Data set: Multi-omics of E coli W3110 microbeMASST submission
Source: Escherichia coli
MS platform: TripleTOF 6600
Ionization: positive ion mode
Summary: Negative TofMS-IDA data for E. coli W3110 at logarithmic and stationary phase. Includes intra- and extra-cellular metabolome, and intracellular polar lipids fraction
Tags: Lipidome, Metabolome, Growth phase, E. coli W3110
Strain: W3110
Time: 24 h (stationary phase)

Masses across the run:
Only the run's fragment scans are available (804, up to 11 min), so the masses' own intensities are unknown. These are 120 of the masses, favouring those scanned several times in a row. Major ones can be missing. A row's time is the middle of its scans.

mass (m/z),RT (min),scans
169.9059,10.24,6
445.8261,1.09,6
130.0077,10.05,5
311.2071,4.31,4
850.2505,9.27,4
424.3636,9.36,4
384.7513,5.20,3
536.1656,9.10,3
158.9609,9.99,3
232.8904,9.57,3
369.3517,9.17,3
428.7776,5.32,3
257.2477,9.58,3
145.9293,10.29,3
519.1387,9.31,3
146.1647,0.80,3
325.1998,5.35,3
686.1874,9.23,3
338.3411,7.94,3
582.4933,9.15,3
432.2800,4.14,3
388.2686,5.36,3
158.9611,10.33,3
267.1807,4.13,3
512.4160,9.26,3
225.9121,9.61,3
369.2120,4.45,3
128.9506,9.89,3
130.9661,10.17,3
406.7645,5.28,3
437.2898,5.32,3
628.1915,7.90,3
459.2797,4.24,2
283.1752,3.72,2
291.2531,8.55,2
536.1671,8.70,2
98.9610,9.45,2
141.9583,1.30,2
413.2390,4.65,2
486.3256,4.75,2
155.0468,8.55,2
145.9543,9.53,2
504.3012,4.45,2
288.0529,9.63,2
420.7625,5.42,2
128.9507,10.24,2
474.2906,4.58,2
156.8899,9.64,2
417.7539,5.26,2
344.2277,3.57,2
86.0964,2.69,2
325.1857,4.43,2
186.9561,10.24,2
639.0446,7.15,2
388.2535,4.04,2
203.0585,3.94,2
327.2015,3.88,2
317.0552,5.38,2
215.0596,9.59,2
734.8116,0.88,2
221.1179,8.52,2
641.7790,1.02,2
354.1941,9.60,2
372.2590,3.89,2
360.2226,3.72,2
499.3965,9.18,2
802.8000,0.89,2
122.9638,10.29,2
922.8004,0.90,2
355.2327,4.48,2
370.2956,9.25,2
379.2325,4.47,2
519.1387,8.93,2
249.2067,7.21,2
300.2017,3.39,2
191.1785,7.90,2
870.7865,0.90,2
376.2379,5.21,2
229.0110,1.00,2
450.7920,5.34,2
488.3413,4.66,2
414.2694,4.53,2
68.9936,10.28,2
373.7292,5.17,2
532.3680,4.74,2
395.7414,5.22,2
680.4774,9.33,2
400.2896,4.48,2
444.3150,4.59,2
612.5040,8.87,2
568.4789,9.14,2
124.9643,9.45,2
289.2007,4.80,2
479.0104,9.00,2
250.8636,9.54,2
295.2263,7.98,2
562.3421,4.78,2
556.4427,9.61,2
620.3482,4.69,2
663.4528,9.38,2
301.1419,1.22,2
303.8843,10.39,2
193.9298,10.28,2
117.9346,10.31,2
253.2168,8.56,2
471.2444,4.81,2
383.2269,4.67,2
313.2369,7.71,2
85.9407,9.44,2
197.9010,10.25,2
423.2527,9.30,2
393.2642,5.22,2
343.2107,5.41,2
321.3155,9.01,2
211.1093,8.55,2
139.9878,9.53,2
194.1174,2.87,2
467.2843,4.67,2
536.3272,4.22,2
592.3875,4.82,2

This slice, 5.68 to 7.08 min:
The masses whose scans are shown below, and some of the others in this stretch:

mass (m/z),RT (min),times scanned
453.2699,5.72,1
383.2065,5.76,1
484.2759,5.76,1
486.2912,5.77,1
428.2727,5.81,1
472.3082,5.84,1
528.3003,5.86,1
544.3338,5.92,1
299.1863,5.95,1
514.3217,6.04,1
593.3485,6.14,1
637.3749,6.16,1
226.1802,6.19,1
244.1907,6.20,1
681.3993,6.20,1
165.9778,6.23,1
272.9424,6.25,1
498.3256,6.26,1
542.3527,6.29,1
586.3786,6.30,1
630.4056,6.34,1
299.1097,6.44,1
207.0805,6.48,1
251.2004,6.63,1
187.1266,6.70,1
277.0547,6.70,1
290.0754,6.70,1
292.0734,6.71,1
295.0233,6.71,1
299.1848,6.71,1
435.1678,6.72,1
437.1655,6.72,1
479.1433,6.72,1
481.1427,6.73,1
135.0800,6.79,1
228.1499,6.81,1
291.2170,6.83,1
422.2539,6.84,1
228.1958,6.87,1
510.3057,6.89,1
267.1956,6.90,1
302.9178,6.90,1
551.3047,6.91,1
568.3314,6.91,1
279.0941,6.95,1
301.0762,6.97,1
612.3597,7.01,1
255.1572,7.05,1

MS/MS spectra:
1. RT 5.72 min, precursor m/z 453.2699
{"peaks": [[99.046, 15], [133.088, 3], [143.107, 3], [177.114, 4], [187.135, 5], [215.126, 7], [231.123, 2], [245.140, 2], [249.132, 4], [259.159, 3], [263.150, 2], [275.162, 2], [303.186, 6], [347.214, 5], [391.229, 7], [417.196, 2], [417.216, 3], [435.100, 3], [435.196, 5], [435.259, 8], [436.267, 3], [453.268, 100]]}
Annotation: Mass differences fit H2O to 435.259. Fragments with one fitting formula: 143.107 C8H15O2+.

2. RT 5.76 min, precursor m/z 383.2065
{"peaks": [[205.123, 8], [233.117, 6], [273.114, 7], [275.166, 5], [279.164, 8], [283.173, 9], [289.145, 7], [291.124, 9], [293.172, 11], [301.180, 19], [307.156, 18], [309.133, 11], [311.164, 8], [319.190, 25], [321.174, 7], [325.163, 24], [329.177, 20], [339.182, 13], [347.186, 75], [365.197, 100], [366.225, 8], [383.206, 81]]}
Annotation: Likely formula C20H30O7 ([M+H]+, ion C20H31O7+).
Annotated peaks:
- 383.206 C20H31O7+ (precursor)
- 365.197 C20H29O6+ loss of H2O
- 347.186 C20H27O5+ loss of 2 H2O
- 339.182 C18H27O6+ loss of C2H4O
- 325.163 C17H25O6+ loss of C3H6O
- 319.190 C19H27O4+ loss of CH2O2 + H2O
- 311.164 C20H23O3+
- 309.133 C16H21O6+ loss of C4H10O
- 307.156 C17H23O5+ loss of C3H8O2
- 301.180 C19H25O3+
- 293.172 C17H25O4+ loss of C3H6O3
- 289.145 C17H21O4+
- 283.173 C12H27O7+
- 233.117 C14H17O3+
- 205.123 C13H17O2+

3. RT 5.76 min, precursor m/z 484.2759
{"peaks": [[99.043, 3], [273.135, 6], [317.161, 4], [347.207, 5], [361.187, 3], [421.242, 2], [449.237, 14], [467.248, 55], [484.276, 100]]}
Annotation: Mass differences fit NH3 to 467.248, H2O + NH3 to 449.237.

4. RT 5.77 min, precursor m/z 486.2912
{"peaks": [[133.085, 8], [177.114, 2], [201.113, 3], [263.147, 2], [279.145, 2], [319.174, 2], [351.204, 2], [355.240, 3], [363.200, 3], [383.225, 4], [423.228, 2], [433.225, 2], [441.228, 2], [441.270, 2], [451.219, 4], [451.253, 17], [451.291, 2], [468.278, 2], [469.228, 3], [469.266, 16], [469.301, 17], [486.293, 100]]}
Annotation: Mass differences fit NH3 to 469.266, H2O + NH3 to 451.253.

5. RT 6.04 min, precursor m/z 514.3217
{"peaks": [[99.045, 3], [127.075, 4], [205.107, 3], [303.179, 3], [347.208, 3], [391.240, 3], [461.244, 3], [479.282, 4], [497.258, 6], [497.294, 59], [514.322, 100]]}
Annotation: Mass differences fit NH3 to 497.294. Fragments with one fitting formula: 99.045 C5H7O2+.

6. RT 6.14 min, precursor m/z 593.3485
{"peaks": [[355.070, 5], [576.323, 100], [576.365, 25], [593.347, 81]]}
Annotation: Mass differences fit NH3 to 576.323. Formula candidates: C37H45N4O3+ 0.24.

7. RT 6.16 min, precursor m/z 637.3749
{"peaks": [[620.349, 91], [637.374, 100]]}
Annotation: Mass differences fit NH3 to 620.349. Formula candidates: C39H49N4O4+ 0.26.

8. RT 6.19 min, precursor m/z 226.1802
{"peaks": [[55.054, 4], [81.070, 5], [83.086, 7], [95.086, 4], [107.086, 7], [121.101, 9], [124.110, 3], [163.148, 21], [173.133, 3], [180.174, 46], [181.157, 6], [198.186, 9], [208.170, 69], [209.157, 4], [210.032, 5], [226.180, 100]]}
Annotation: Ion formula C13H24NO2+; adduct and structure open.
Annotated peaks:
- 226.180 C13H24NO2+ (precursor)
- 208.170 C13H22NO+ loss of H2O
- 198.186 C12H24NO+ loss of CO
- 180.174 C12H22N+ loss of CH2O2
- 173.133 C13H17+ loss of 2 H2O + NH3
- 163.148 C12H19+ loss of CH5NO2
- 121.101 C9H13+
- 107.086 C8H11+
- 95.086 C7H11+
- 83.086 C6H11+
- 81.070 C6H9+
- 55.054 C4H7+

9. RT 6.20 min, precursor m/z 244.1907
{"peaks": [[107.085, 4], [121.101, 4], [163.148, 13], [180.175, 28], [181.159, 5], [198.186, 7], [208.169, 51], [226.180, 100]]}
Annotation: Likely formula C13H25NO3 ([M+H]+, ion C13H26NO3+). Class: Fatty Acyls.
Annotated peaks:
- 226.180 C13H24NO2+ loss of H2O
- 208.169 C13H22NO+ loss of 2 H2O
- 198.186 C12H24NO+ loss of CH2O2
- 181.159 C12H21O+ loss of CH5NO2
- 180.175 C12H22N+ loss of CH2O2 + H2O
- 163.148 C12H19+
- 121.101 C9H13+
- 107.085 C8H11+
Candidates for C13H25NO3 [M+H]+, with the chance of each:
- 13-amino-13-oxotridecanoic acid, NC(=O)CCCCCCCCCCCC(=O)O (in silico): 21%
- not listed: 79%

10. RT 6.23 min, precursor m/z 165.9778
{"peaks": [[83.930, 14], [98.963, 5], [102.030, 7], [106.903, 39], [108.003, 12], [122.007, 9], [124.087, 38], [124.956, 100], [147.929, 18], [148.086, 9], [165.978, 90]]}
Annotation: Reads as inorganic or metal-containing ion.

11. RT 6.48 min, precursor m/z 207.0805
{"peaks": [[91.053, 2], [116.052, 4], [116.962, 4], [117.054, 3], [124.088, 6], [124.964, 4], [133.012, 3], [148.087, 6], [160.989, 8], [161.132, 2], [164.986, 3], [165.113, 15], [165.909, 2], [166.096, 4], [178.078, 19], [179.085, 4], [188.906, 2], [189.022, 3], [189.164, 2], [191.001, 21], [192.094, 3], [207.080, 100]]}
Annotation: Tentative composition C15H11O+.

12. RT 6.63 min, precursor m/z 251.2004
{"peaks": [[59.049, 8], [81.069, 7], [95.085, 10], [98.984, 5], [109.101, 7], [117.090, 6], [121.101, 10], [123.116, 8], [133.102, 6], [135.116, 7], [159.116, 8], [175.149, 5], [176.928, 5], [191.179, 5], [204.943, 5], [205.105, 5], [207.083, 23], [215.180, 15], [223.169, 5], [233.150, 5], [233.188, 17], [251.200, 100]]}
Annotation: Ion formula C16H27O2+; adduct and structure open.
Annotated peaks:
- 251.200 C16H27O2+ (precursor)
- 223.169 C14H23O2+ loss of C2H4
- 215.180 C16H23+ loss of 2 H2O
- 191.179 C14H23+ loss of C2H4O2
- 175.149 C13H19+ loss of C3H8O2
- 135.116 C10H15+
- 123.116 C9H15+
- 121.101 C9H13+
- 117.090 C6H13O2+
- 109.101 C8H13+
- 95.085 C7H11+
- 81.069 C6H9+
- 59.049 C3H7O+
Candidates for C16H26O2 [M+H]+, with the chance of each:
- CC1CCC(C)(C)C2CCC3(C)OC(=O)CC3C12: 7%
- CC1CCCC2(C)C1CCC(C)C21CCC(=O)O1: 6%
- CC1CC2C(C)(C)CCCC2(C)C2CC(=O)OC12: 5%
- not listed: 82%

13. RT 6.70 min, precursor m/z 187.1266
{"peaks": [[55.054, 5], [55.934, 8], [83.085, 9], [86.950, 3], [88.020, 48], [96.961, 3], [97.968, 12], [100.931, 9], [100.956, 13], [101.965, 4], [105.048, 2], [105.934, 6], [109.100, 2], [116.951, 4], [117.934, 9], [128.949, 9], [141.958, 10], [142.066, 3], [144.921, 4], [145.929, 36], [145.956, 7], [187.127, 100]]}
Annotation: Tentative composition C9H19N2S+. This spectrum alone may not be enough to confirm it.

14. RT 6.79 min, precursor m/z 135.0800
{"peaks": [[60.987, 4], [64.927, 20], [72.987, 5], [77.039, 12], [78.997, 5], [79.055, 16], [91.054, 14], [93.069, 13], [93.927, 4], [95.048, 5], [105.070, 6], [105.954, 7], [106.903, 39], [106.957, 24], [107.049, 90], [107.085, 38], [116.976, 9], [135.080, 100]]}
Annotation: Likely formula C9H10O ([M+H]+, ion C9H11O+).
Annotated peaks:
- 135.080 C9H11O+ (precursor)
- 107.085 C8H11+ loss of CO
- 107.049 C7H7O+ loss of C2H4
- 105.070 C8H9+ loss of CH2O
- 95.048 C6H7O+ loss of C3H4
- 93.069 C7H9+ loss of C2H2O
- 91.054 C7H7+ loss of C2H4O
- 79.055 C6H7+ loss of C3H4O
- 77.039 C6H5+ loss of C3H6O

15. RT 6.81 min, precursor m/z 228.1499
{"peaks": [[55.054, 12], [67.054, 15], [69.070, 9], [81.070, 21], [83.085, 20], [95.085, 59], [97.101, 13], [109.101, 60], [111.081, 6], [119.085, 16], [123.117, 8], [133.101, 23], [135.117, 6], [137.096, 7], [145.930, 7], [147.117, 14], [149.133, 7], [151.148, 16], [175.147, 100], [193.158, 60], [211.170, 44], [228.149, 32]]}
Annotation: Tentative composition C14H18N3+.
Annotated peaks:
- 228.149 C14H18N3+ (precursor)
- 147.117 C11H15+ loss of C3H3N3
- 135.117 C10H15+ loss of C4H3N3
- 133.101 C10H13+ loss of C4H5N3
- 123.117 C9H15+
- 119.085 C9H11+
- 109.101 C8H13+
- 97.101 C7H13+
- 95.085 C7H11+
- 83.085 C6H11+
- 81.070 C6H9+
- 69.070 C5H9+
- 67.054 C5H7+
- 55.054 C4H7+

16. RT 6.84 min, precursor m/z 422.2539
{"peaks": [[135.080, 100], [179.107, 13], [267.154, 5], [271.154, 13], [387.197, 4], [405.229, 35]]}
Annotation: Mass differences fit NH3 to 405.229. Formula candidates: C23H36NO6+ 0.76; C20H38N3NaO3P+ 0.09. If right, neutral C23H32O6, [M+NH4]+. Assuming C23H36NO6+: peaks explained: 405.229 C23H33O6+, 271.154 C14H23O5+, 179.107 C11H15O2+, 135.080 C9H11O+.

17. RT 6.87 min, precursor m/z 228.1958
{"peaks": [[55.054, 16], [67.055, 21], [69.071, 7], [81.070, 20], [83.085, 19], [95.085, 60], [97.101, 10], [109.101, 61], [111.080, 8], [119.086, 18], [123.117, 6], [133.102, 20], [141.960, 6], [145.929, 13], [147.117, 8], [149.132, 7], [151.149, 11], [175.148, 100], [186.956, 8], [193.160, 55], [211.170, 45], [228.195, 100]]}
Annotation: Ion formula C13H26NO2+; adduct and structure open. Class: Fatty Acyls.
Annotated peaks:
- 228.195 C13H26NO2+ (precursor)
- 211.170 C13H23O2+ loss of NH3
- 193.160 C13H21O+ loss of H2O + NH3
- 175.148 C13H19+ loss of 2 H2O + NH3
- 151.149 C11H19+ loss of C2H7NO2
- 149.132 C11H17+
- 147.117 C11H15+
- 133.102 C10H13+
- 123.117 C9H15+
- 119.086 C9H11+
- 111.080 C7H11O+
- 109.101 C8H13+
- 97.101 C7H13+
- 95.085 C7H11+
- 83.085 C6H11+
- 81.070 C6H9+
- 69.071 C5H9+
- 67.055 C5H7+
- 55.054 C4H7+

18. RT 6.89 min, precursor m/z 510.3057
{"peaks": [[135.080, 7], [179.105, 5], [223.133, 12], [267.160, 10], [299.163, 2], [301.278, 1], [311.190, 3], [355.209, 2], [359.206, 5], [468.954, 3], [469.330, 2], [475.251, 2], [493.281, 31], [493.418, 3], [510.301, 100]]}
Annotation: Mass differences fit NH3 to 493.281. Formula candidates: C27H44NO8+ 0.69. If right, neutral C27H40O8, [M+NH4]+. Assuming C27H44NO8+: assigned ions: 493.281 C27H41O8+, 359.206 C18H31O7+, 355.209 C19H31O6+, 267.160 C15H23O4+, 223.133 C13H19O3+, 179.105 C11H15O2+, 135.080 C9H11O+.

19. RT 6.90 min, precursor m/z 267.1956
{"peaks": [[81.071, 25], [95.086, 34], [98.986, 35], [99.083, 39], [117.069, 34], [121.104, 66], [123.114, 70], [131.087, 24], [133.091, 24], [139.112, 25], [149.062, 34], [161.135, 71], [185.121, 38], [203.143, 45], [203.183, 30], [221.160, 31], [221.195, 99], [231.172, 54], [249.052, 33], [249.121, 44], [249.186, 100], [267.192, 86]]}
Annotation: Ion formula C16H27O3+; adduct and structure open.

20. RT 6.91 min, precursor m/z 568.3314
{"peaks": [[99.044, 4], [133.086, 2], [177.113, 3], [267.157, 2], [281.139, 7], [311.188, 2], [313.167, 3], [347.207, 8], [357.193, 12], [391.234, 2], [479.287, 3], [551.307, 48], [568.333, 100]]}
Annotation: Mass differences fit NH3 to 551.307. Formula candidates: C30H50NO7S+ 0.36.

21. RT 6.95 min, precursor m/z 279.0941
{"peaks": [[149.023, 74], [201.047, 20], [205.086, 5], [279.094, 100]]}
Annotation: Ion formula C18H16OP+; adduct and structure open.

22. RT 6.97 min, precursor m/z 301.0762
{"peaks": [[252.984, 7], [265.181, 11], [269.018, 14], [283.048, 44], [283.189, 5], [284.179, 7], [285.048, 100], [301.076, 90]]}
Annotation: Ion formula C18H15NaOP+; adduct and structure open. This ion alone may not settle the call.

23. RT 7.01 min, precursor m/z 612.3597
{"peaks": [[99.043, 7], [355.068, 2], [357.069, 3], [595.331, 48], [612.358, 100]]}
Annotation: Mass differences fit NH3 to 595.331.

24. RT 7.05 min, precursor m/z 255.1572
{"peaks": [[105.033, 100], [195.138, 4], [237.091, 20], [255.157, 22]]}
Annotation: Tentative composition C14H23O4+. This spectrum alone may not be enough to confirm it.
Annotated peaks:
- 255.157 C14H23O4+ (precursor)
- 195.138 C12H19O2+ loss of C2H4O2
- 105.033 C7H5O+

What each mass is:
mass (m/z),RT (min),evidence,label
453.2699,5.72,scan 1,unlabelled
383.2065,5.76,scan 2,probably C20H30O7 [M+H]+
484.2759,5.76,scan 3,unlabelled
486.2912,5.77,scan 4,unlabelled
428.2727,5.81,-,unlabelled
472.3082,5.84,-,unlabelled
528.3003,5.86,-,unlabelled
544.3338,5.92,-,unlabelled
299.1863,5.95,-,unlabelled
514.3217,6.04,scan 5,unlabelled
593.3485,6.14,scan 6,unlabelled
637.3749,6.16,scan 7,unlabelled
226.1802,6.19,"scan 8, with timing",probably [M+H-H2O]+ of the molecule that gives 244.1907 (C13H25NO3)
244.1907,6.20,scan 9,probably C13H25NO3 [M+H]+
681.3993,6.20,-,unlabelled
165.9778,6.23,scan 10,probably an inorganic or metal-containing ion
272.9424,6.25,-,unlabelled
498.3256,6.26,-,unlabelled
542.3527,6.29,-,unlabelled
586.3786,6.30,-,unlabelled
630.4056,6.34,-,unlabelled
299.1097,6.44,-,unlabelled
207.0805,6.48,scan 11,tentatively C15H11O+
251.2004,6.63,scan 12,C16H27O2+
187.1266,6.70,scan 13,tentatively C9H19N2S+
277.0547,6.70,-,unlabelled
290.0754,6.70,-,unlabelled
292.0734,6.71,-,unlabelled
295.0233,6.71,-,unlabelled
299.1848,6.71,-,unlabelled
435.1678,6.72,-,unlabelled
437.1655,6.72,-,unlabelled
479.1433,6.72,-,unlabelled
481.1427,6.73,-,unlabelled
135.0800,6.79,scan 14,probably C9H10O [M+H]+
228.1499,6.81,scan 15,tentatively C14H18N3+
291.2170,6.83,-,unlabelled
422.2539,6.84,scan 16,unlabelled
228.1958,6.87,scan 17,C13H26NO2+
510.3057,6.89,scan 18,unlabelled
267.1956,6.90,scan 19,probably C16H27O3+
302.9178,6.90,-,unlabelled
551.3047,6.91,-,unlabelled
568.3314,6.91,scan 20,unlabelled
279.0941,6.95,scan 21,probably C18H16OP+
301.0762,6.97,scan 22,probably C18H15NaOP+
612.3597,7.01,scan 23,unlabelled
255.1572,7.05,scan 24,tentatively C14H23O4+

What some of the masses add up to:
- At 6.20 min, 2 masses probably come from one molecule, C13H25NO3: 244.1907 [M+H]+ and 226.1802 [M+H-H2O]+.